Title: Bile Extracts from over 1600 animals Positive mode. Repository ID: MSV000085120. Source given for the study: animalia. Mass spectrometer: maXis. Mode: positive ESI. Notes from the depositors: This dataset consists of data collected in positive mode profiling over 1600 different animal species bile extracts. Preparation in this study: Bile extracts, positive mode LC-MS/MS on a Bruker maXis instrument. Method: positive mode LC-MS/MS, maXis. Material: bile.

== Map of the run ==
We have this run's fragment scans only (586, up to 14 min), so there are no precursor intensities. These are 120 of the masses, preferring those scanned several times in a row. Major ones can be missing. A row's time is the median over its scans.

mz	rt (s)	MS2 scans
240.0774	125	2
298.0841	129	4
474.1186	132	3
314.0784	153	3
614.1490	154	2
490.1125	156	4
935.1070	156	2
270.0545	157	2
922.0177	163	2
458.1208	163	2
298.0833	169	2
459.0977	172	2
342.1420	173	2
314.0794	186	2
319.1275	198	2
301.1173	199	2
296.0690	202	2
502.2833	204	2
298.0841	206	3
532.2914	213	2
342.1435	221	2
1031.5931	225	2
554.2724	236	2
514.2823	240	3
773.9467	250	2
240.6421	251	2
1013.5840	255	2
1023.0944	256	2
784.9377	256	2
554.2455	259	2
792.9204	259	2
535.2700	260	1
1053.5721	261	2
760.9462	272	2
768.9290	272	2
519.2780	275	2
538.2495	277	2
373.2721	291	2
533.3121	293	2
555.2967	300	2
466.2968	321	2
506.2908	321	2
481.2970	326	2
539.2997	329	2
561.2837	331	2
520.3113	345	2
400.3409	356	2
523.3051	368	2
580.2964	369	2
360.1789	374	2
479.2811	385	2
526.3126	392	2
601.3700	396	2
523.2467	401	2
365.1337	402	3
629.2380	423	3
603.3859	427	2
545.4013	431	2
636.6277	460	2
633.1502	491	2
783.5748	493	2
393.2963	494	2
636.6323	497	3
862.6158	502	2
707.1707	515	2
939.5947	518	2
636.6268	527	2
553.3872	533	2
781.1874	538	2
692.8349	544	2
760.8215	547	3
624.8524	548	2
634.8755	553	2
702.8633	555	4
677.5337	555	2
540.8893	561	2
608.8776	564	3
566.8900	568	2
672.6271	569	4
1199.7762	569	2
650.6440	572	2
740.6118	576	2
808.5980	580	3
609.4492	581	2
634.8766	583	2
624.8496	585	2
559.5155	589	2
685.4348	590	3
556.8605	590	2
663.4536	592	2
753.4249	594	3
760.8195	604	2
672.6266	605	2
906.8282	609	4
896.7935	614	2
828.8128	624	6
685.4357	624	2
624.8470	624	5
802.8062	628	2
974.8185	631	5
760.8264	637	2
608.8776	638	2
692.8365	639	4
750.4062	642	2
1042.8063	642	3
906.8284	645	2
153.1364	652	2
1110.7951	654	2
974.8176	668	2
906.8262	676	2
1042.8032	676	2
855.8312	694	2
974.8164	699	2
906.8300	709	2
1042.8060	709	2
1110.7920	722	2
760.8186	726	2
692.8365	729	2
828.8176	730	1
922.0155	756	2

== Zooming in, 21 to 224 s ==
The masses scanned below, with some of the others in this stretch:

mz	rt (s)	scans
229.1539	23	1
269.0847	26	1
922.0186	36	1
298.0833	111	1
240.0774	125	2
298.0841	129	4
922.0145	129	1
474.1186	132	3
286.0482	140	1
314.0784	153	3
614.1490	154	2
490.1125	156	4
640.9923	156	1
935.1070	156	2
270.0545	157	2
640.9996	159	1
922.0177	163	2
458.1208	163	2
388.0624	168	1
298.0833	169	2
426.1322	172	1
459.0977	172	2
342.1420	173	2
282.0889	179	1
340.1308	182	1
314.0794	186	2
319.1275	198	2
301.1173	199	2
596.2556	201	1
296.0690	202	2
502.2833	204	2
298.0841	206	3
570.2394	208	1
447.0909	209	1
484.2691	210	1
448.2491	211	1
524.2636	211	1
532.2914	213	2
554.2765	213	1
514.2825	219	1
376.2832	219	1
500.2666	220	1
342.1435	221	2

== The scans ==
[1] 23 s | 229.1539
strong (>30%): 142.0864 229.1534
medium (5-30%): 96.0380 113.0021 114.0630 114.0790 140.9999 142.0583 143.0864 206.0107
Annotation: Tentatively Tmap, CC(C(=O)N1CCCC1C(=O)[O-])[N+](C)(C)C (C11H20N2O3, [M+H]+). A better scan would help confirm this.
Possible structures for C11H20N2O3 [M+H]+ (probability):
  0.67 Tmap, CC(C(=O)N1CCCC1C(=O)[O-])[N+](C)(C)C
  0.33 not listed
Peak formulas, by exact mass:
  229.1534 C11H21N2O3+ (precursor)
  142.0864 C7H12NO2+

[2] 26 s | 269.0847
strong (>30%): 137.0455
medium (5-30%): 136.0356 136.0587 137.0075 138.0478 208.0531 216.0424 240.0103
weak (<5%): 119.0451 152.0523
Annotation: [M+H]+ of C10H12N4O5, probably Inosine, O=c1nc[nH]c2c1ncn2C1OC(CO)C(O)C1O. A better scan would help confirm this.
Possible structures for C10H12N4O5 [M+H]+ (probability):
  0.77 Inosine, O=c1nc[nH]c2c1ncn2C1OC(CO)C(O)C1O
  0.23 not listed
Peak formulas, by exact mass:
  137.0455 C5H5N4O+ (*n1cnc2c(=O)nc[nH]c21)
  137.0075 C4HN4O2+
  136.0587 C4H10NO4+
  119.0451 C3H7N2O3+

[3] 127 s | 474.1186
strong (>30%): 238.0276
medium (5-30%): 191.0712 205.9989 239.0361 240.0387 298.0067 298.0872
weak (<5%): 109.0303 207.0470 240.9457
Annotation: Losses from the precursor: C6H8O6 to 298.0872. Candidate ion formulas, none certain: C23H24NO8S+, score 0.08.

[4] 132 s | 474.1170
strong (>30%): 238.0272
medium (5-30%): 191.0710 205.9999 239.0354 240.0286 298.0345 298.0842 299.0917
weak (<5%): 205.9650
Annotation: Losses from the precursor: C6H8O6 to 298.0842. Candidate ion formulas, none certain: C18H24N3O10S+, score 0.09.

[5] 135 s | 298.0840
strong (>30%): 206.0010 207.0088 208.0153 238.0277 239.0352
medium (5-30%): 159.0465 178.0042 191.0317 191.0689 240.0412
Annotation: Likely formula C12H15N3O4S ([M+H]+, ion C12H16N3O4S+). Class: Benzimidazoles.
Possible structures for C12H15N3O4S [M+H]+ (probability):
  0.15 COC(=O)Nc1nc2ccc(S(=O)CC(C)O)cc2[nH]1 (in silico)
  0.05 COC(=O)Nc1nc2ccc(S(=O)CCCO)cc2[nH]1 (in silico)
  0.04 Albendazole Sulfone, CCCS(=O)(=O)c1ccc2nc(NC(=O)OC)[nH]c2c1
  0.76 not listed
Peak formulas, by exact mass:
  239.0352 C11H11O4S+
  238.0277 C9H8N3O3S+
  208.0153 C8H6N3O2S+
  207.0088 C10H7O3S+
  191.0689 C11H11O3+
  191.0317 C10H7O4+
  178.0042 C7H4N3OS+
  159.0465 C7H11O2S+

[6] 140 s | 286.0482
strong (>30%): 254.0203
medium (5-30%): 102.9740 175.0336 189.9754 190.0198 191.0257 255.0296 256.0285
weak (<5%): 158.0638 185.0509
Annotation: Losses from the precursor: CH4O to 254.0203. Candidate ion formulas, none certain: C10H12N3O5S+, score 0.75. Top candidate: [M+H]+ of C10H11N3O5S. Under C10H12N3O5S+: assigned ions: 254.0203 C9H8N3O4S+, 158.0638 C7H12NOS+.

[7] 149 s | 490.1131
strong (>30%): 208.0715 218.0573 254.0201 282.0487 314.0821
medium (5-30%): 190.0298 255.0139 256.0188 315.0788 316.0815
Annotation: Losses from the precursor: C6H8O6 to 314.0821. Candidate ion formulas, none certain: C18H24N3O11S+, score 0.10.

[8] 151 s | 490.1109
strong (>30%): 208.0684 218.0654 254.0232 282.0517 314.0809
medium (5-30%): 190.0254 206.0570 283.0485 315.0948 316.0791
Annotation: Losses from the precursor: C6H8O6 to 314.0809. Candidate ion formulas, none certain: C18H24N3O11S+, score 0.10.

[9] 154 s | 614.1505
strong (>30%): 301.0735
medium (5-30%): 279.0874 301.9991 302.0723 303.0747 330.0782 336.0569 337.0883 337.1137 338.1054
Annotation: Candidate ion formulas, none certain: C29H28NO14+, score 0.28.

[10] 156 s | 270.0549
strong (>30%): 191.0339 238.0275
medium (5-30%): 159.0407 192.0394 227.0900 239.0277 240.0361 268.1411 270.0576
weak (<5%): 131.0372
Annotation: Losses from the precursor: CH4O to 238.0275. Candidate ion formulas, none certain: C10H12N3O4S+, score 0.27.

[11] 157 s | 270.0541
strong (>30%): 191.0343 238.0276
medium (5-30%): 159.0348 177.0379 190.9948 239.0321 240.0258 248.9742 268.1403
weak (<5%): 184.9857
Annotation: Losses from the precursor: CH4O to 238.0276. Candidate ion formulas, none certain: C10H12N3O4S+, score 0.60. Top candidate: [M+H]+ of C10H11N3O4S.

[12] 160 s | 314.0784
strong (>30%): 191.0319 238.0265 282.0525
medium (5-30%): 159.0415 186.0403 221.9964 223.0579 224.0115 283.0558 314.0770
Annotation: Level 3: related to the [M+H]+ ion of Albendazole Sulfone, CCCS(=O)(=O)c1ccc2[nH]c(NC(=O)OC)nc2c1, with +O (+15.9949 Da). So [M+H]+ of C12H15N3O5S. The formula is firmer than the structure.
Peak formulas, by exact mass:
  314.0770 C12H16N3O5S+ (precursor)
  282.0525 C11H12N3O4S+
  224.0115 C8H6N3O3S+
  223.0579 C11H11O5+
  191.0319 C10H7O4+

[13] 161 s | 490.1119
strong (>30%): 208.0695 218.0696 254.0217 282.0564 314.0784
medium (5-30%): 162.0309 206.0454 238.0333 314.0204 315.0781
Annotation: Losses from the precursor: C6H8O6 to 314.0784. Candidate ion formulas, none certain: C26H20NO9+, score 0.31.

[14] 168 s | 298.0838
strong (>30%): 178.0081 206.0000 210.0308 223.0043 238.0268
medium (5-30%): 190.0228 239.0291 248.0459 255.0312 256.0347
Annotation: Likely metal adduct ion.

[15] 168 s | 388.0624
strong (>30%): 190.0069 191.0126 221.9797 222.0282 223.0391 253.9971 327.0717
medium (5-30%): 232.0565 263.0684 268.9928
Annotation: Candidate ion formulas, none certain: C14H18N3O6S2+, score 0.22.

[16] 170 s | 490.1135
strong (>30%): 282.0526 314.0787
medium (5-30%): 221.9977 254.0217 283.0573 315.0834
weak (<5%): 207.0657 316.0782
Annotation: Tentative composition C18H24N3O11S+.
Peak formulas, by exact mass:
  314.0787 C12H16N3O5S+

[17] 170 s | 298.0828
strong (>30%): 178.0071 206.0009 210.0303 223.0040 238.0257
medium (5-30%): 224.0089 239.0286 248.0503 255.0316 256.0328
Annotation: Likely metal adduct ion.

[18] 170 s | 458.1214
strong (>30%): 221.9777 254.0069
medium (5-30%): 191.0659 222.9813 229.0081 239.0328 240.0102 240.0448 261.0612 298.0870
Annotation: Candidate ion formulas, none certain: C18H24N3O9S+, score 0.16.

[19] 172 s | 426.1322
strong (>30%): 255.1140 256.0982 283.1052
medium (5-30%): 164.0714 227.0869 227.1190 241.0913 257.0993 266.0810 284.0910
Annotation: Candidate ion formulas, none certain: C18H24N3O7S+, score 0.31.

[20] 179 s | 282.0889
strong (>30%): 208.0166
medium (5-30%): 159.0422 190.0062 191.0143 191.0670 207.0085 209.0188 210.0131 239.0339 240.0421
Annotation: Neutral formula C12H15N3O3S ([M+H]+); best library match Albendazole oxide, SMILES CCCS(=O)c1ccc2[nH]c(NC(=O)OC)nc2c1. Compound class: Organoheterocyclic compounds / Benzimidazoles.
Peak formulas, by exact mass:
  240.0421 C9H10N3O3S+
  208.0166 C8H6N3O2S+
  191.0143 C10H7O2S+
  159.0422 C10H7O2+

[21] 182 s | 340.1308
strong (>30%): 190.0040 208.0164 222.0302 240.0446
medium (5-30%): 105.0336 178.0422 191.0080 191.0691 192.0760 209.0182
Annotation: Tentative composition C15H22N3O4S+.
Peak formulas, by exact mass:
  222.0302 C9H8N3O2S+
  208.0164 C8H6N3O2S+
  192.0760 C9H10N3O2+
  191.0691 C11H11O3+
  178.0422 C8H8N3S+
  105.0336 C7H5O+

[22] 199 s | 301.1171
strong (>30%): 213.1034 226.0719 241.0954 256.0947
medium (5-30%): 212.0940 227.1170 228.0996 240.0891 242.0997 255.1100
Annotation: Likely formula C16H16N2O4 ([M+H]+, ion C16H17N2O4+).
Peak formulas, by exact mass:
  256.0947 C15H14NO3+
  255.1100 C15H15N2O2+
  241.0954 C14H13N2O2+
  228.0996 C14H14NO2+
  227.1170 C14H15N2O+
  213.1034 C13H13N2O+

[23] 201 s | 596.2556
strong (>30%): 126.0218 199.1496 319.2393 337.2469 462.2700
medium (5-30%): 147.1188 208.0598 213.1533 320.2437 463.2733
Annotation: Tentative composition C26H46NO10S2+. Class: Steroids and steroid derivatives.
Possible structures for C26H45NO10S2 [M+H]+ (probability):
  0.16 3-Sulfocholyltaurine, CC(CCC(=O)NCCS(=O)(=O)O)C1CCC2C3C(O)CC4CC(OS(=O)(=O)O)CCC4(C)C3CC(O)C12C
  0.11 CC(CCC(=O)NCCS(=O)(=O)O)C1CCC2C3C(OS(=O)(=O)O)CC4CC(O)CCC4(C)C3CC(O)C12C
  0.05 CC(CCC(=O)NCCS(=O)(=O)O)C1CCC2C3C(OS(=O)(=O)O)C(O)C4CC(O)CCC4(C)C3CCC12C
  0.68 not listed
Peak formulas, by exact mass:
  337.2469 C24H33O+
  319.2393 C24H31+
  208.0598 C10H10NO4+
  199.1496 C12H23S+
  147.1188 C8H19S+
  126.0218 C2H8NO3S+

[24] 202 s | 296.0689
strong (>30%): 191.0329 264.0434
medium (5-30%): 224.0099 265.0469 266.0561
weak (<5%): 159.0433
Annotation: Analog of Albendazole Sulfone (CCCS(=O)(=O)c1ccc2[nH]c(NC(=O)OC)nc2c1); mass difference -2.0157, -H2. So [M+H]+ of C12H13N3O4S. Probably two fewer hydrogens (one more ring or double bond); the site is not known. The formula is firmer than the structure.
Peak formulas, by exact mass:
  266.0561 C11H12N3O3S+
  264.0434 C11H10N3O3S+
  224.0099 C8H6N3O3S+
  191.0329 C10H7O4+
  159.0433 C10H7O2+

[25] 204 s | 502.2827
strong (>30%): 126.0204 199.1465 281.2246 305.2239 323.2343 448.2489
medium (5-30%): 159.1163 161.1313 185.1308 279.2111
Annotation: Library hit: CC(CC(=O)NCCS(=O)(=O)O)C1CCC2C3C(O)CC4CC(O)CCC4(C)C3CC(O)C12C; C25H43NO7S; [M+H]+.
Peak formulas, by exact mass:
  448.2489 C25H38NO4S+
  323.2343 C23H31O+
  305.2239 C23H29+
  279.2111 C18H31S+
  199.1465 C15H19+
  185.1308 C14H17+
  161.1313 C12H17+
  159.1163 C12H15+
  126.0204 C2H8NO3S+

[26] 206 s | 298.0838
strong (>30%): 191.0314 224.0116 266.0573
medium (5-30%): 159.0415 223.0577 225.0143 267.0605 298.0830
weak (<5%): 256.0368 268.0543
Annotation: Albendazole Sulfone, C12H15N3O4S, [M+H]+, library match (level 2). SMILES CCCS(=O)(=O)c1ccc2[nH]c(NC(=O)OC)nc2c1. Belongs to Benzimidazoles.
Peak formulas, by exact mass:
  298.0830 C12H16N3O4S+ (precursor)
  266.0573 C11H12N3O3S+
  256.0368 C9H10N3O4S+
  224.0116 C8H6N3O3S+

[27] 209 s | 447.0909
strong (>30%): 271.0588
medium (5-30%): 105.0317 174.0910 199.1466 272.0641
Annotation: Composition C21H19O11+; not identified further. Class: Flavonoids.
Peak formulas, by exact mass:
  271.0588 C15H11O5+
  105.0317 C7H5O+

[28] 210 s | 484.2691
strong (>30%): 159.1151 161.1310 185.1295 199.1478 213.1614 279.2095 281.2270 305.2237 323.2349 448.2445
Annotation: Composition C25H42NO6S+; not identified further. Class: Steroids and steroid derivatives.
Peak formulas, by exact mass:
  448.2445 C25H38NO4S+
  305.2237 C23H29+
  279.2095 C18H31S+
  213.1614 C16H21+
  199.1478 C15H19+
  185.1295 C14H17+
  161.1310 C12H17+
  159.1151 C12H15+

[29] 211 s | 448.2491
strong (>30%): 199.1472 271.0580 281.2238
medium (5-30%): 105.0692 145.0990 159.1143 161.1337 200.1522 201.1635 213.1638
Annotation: Tentative composition C25H38NO4S+. Class: Steroids and steroid derivatives. A better scan would help confirm this.
Peak formulas, by exact mass:
  281.2238 C21H29+
  201.1635 C15H21+
  199.1472 C15H19+
  161.1337 C9H21S+
  159.1143 C12H15+
  145.0990 C11H13+
  105.0692 C8H9+

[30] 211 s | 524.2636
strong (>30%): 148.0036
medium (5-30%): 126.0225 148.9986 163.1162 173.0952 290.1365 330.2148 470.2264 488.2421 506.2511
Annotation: [M+Na]+ of C25H43NO7S; probably CC(CC(=O)NCCS(=O)(=O)O)C1CCC2C3C(O)CC4CC(O)CCC4(C)C3CC(O)C12C or a near isomer. Class: Steroids and steroid derivatives.
Possible structures for C25H43NO7S [M+Na]+ (probability):
  0.07 CC(CC(=O)NCCS(=O)(=O)O)C1CCC2C3C(O)CC4CC(O)CCC4(C)C3CC(O)C12C
  0.05 CC(CC(=O)NCCS(=O)(=O)O)C1CCC2C3C(O)C(O)C4CC(O)CCC4(C)C3CCC12C (in silico)
  0.03 CC12CCC(O)CC1CC(O)C1C2CC(O)C2(C)C(CCCC(=O)NCCS(=O)(=O)O)CCC12
  0.85 not listed
Peak formulas, by exact mass:
  506.2511 C25H41NNaO6S+
  173.0952 C12H13O+
  163.1162 C8H19OS+
  126.0225 C2H8NO3S+

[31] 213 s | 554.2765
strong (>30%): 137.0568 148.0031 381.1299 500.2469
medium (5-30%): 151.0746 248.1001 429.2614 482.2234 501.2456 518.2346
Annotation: Likely formula C26H45NO8S ([M+Na]+, ion C26H45NNaO8S+). Class: Steroids and steroid derivatives. A better scan would help confirm this.
Peak formulas, by exact mass:
  381.1299 C17H26NaO6S+
  151.0746 C9H11O2+
  137.0568 C6H10NaO2+

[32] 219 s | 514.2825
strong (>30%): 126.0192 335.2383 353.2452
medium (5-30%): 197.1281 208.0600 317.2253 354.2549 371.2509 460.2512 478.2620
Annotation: Likely formula C26H43NO7S ([M+H]+, ion C26H44NO7S+). Class: Steroids and steroid derivatives.
Possible structures for C26H43NO7S [M+H]+ (probability):
  0.11 7-oxo-taurodeoxycholate, CC(CCC(=O)NCCS(=O)(=O)O)C1CCC2C3C(=O)CC4CC(O)CCC4(C)C3CC(O)C12C
  0.06 CC(CCC(=O)NCCS(=O)(=O)O)C1CCC2C3C(=O)C(O)C4CC(O)CCC4(C)C3CCC12C (in silico)
  0.83 not listed
Peak formulas, by exact mass:
  478.2620 C26H40NO5S+
  460.2512 C26H38NO4S+
  208.0600 C10H10NO4+
  126.0192 C5H4NO3+

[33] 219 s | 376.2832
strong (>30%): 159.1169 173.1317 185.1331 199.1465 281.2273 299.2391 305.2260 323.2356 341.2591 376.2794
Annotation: Tentative composition C23H38NO3+.
Peak formulas, by exact mass:
  376.2794 C23H38NO3+ (precursor)
  323.2356 C23H31O+
  305.2260 C23H29+
  281.2273 C21H29+
  199.1465 C15H19+
  185.1331 C14H17+
  173.1317 C13H17+
  159.1169 C12H15+

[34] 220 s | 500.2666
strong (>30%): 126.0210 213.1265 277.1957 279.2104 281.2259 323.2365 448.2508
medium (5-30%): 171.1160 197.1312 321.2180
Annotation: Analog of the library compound (CC(CC(=O)NCCS(=O)(=O)O)C1CCC2C3C(O)CC4CC(O)CCC4(C)C3CC(O)C12C); mass difference -2.0157, -H2. Likely C25H41NO7S, observed as [M+H]+. The link is tentative.
Peak formulas, by exact mass:
  321.2180 C23H29O+
  279.2104 C18H31S+
  277.1957 C18H29S+
  213.1265 C15H17O+
  197.1312 C15H17+
  171.1160 C13H15+
  126.0210 C2H8NO3S+

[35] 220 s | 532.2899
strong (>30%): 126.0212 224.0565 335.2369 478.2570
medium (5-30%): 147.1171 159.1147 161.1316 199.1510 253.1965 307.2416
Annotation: Elutes with scan 31, and the two masses fit one molecule, C26H45NO8S, as [M+Na]+ there and [M+H]+ here. The ion is then C26H46NO8S+.
Peak formulas, by exact mass:
  478.2570 C26H40NO5S+
  199.1510 C12H23S+
  161.1316 C12H17+
  159.1147 C12H15+
  147.1171 C11H15+
  126.0212 C2H8NO3S+

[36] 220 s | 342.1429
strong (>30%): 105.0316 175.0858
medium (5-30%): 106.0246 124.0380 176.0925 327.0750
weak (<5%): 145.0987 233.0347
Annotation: Tentative composition C18H20N3O4+.
Peak formulas, by exact mass:
  176.0925 C7H14NO4+
  175.0858 C10H11N2O+
  145.0987 C11H13+
  124.0380 C6H6NO2+

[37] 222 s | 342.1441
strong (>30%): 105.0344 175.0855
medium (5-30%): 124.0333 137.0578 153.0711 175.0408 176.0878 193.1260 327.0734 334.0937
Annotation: Tentative composition C18H20N3O4+.
Peak formulas, by exact mass:
  175.0855 C10H11N2O+
  105.0344 C7H5O+

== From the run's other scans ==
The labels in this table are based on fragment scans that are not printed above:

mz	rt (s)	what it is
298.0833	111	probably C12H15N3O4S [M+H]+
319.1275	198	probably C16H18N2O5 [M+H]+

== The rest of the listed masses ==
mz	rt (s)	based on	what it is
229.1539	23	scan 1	tentatively Tmap, C11H20N2O3 [M+H]+
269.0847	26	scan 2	likely Inosine, C10H12N4O5 [M+H]+
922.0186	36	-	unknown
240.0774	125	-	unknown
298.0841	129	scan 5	probably C12H15N3O4S [M+H]+
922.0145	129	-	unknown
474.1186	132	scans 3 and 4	unknown
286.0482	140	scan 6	unknown
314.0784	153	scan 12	probably C12H15N3O5S [M+H]+
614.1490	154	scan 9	unknown
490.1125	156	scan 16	tentatively C18H24N3O11S+
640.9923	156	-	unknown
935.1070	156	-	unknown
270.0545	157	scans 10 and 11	unknown
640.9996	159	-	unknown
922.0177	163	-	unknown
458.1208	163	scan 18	unknown
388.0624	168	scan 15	unknown
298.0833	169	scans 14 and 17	probably a metal adduct ion
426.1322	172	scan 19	unknown
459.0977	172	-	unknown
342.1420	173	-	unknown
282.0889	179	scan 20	putatively Albendazole oxide, C12H15N3O3S [M+H]+
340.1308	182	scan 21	tentatively C15H22N3O4S+
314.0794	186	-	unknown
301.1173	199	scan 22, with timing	probably [M+H-H2O]+ of the molecule that gives 319.1275 (C16H18N2O5)
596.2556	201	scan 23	tentatively C26H46NO10S2+
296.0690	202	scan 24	probably C12H13N3O4S [M+H]+
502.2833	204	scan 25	putatively CC(CC(=O)NCCS(=O)(=O)O)C1CCC2C3C(O)CC4CC(O)CCC4(C)C3CC(O)C12C, C25H43NO7S [M+H]+
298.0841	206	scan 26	putatively Albendazole Sulfone, C12H15N3O4S [M+H]+
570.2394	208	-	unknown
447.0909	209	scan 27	C21H19O11+
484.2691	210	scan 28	C25H42NO6S+
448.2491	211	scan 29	tentatively C25H38NO4S+
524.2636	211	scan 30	likely CC(CC(=O)NCCS(=O)(=O)O)C1CCC2C3C(O)CC4CC(O)CCC4(C)C3CC(O)C12C or an isomer, C25H43NO7S [M+Na]+
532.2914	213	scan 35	probably C26H45NO8S [M+H]+
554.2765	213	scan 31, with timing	probably [M+Na]+ of the molecule that gives 532.2914 (C26H45NO8S)
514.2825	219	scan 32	probably C26H43NO7S [M+H]+
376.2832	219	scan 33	tentatively C23H38NO3+
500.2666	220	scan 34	probably C25H41NO7S [M+H]+
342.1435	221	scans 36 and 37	tentatively C18H20N3O4+

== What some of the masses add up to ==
- At 198 s, 2 masses probably come from one molecule, C16H18N2O5: 319.1275 [M+H]+ and 301.1173 [M+H-H2O]+.
- At 213 s, 2 masses probably come from one molecule, C26H45NO8S: 532.2914 [M+H]+ and 554.2765 [M+Na]+.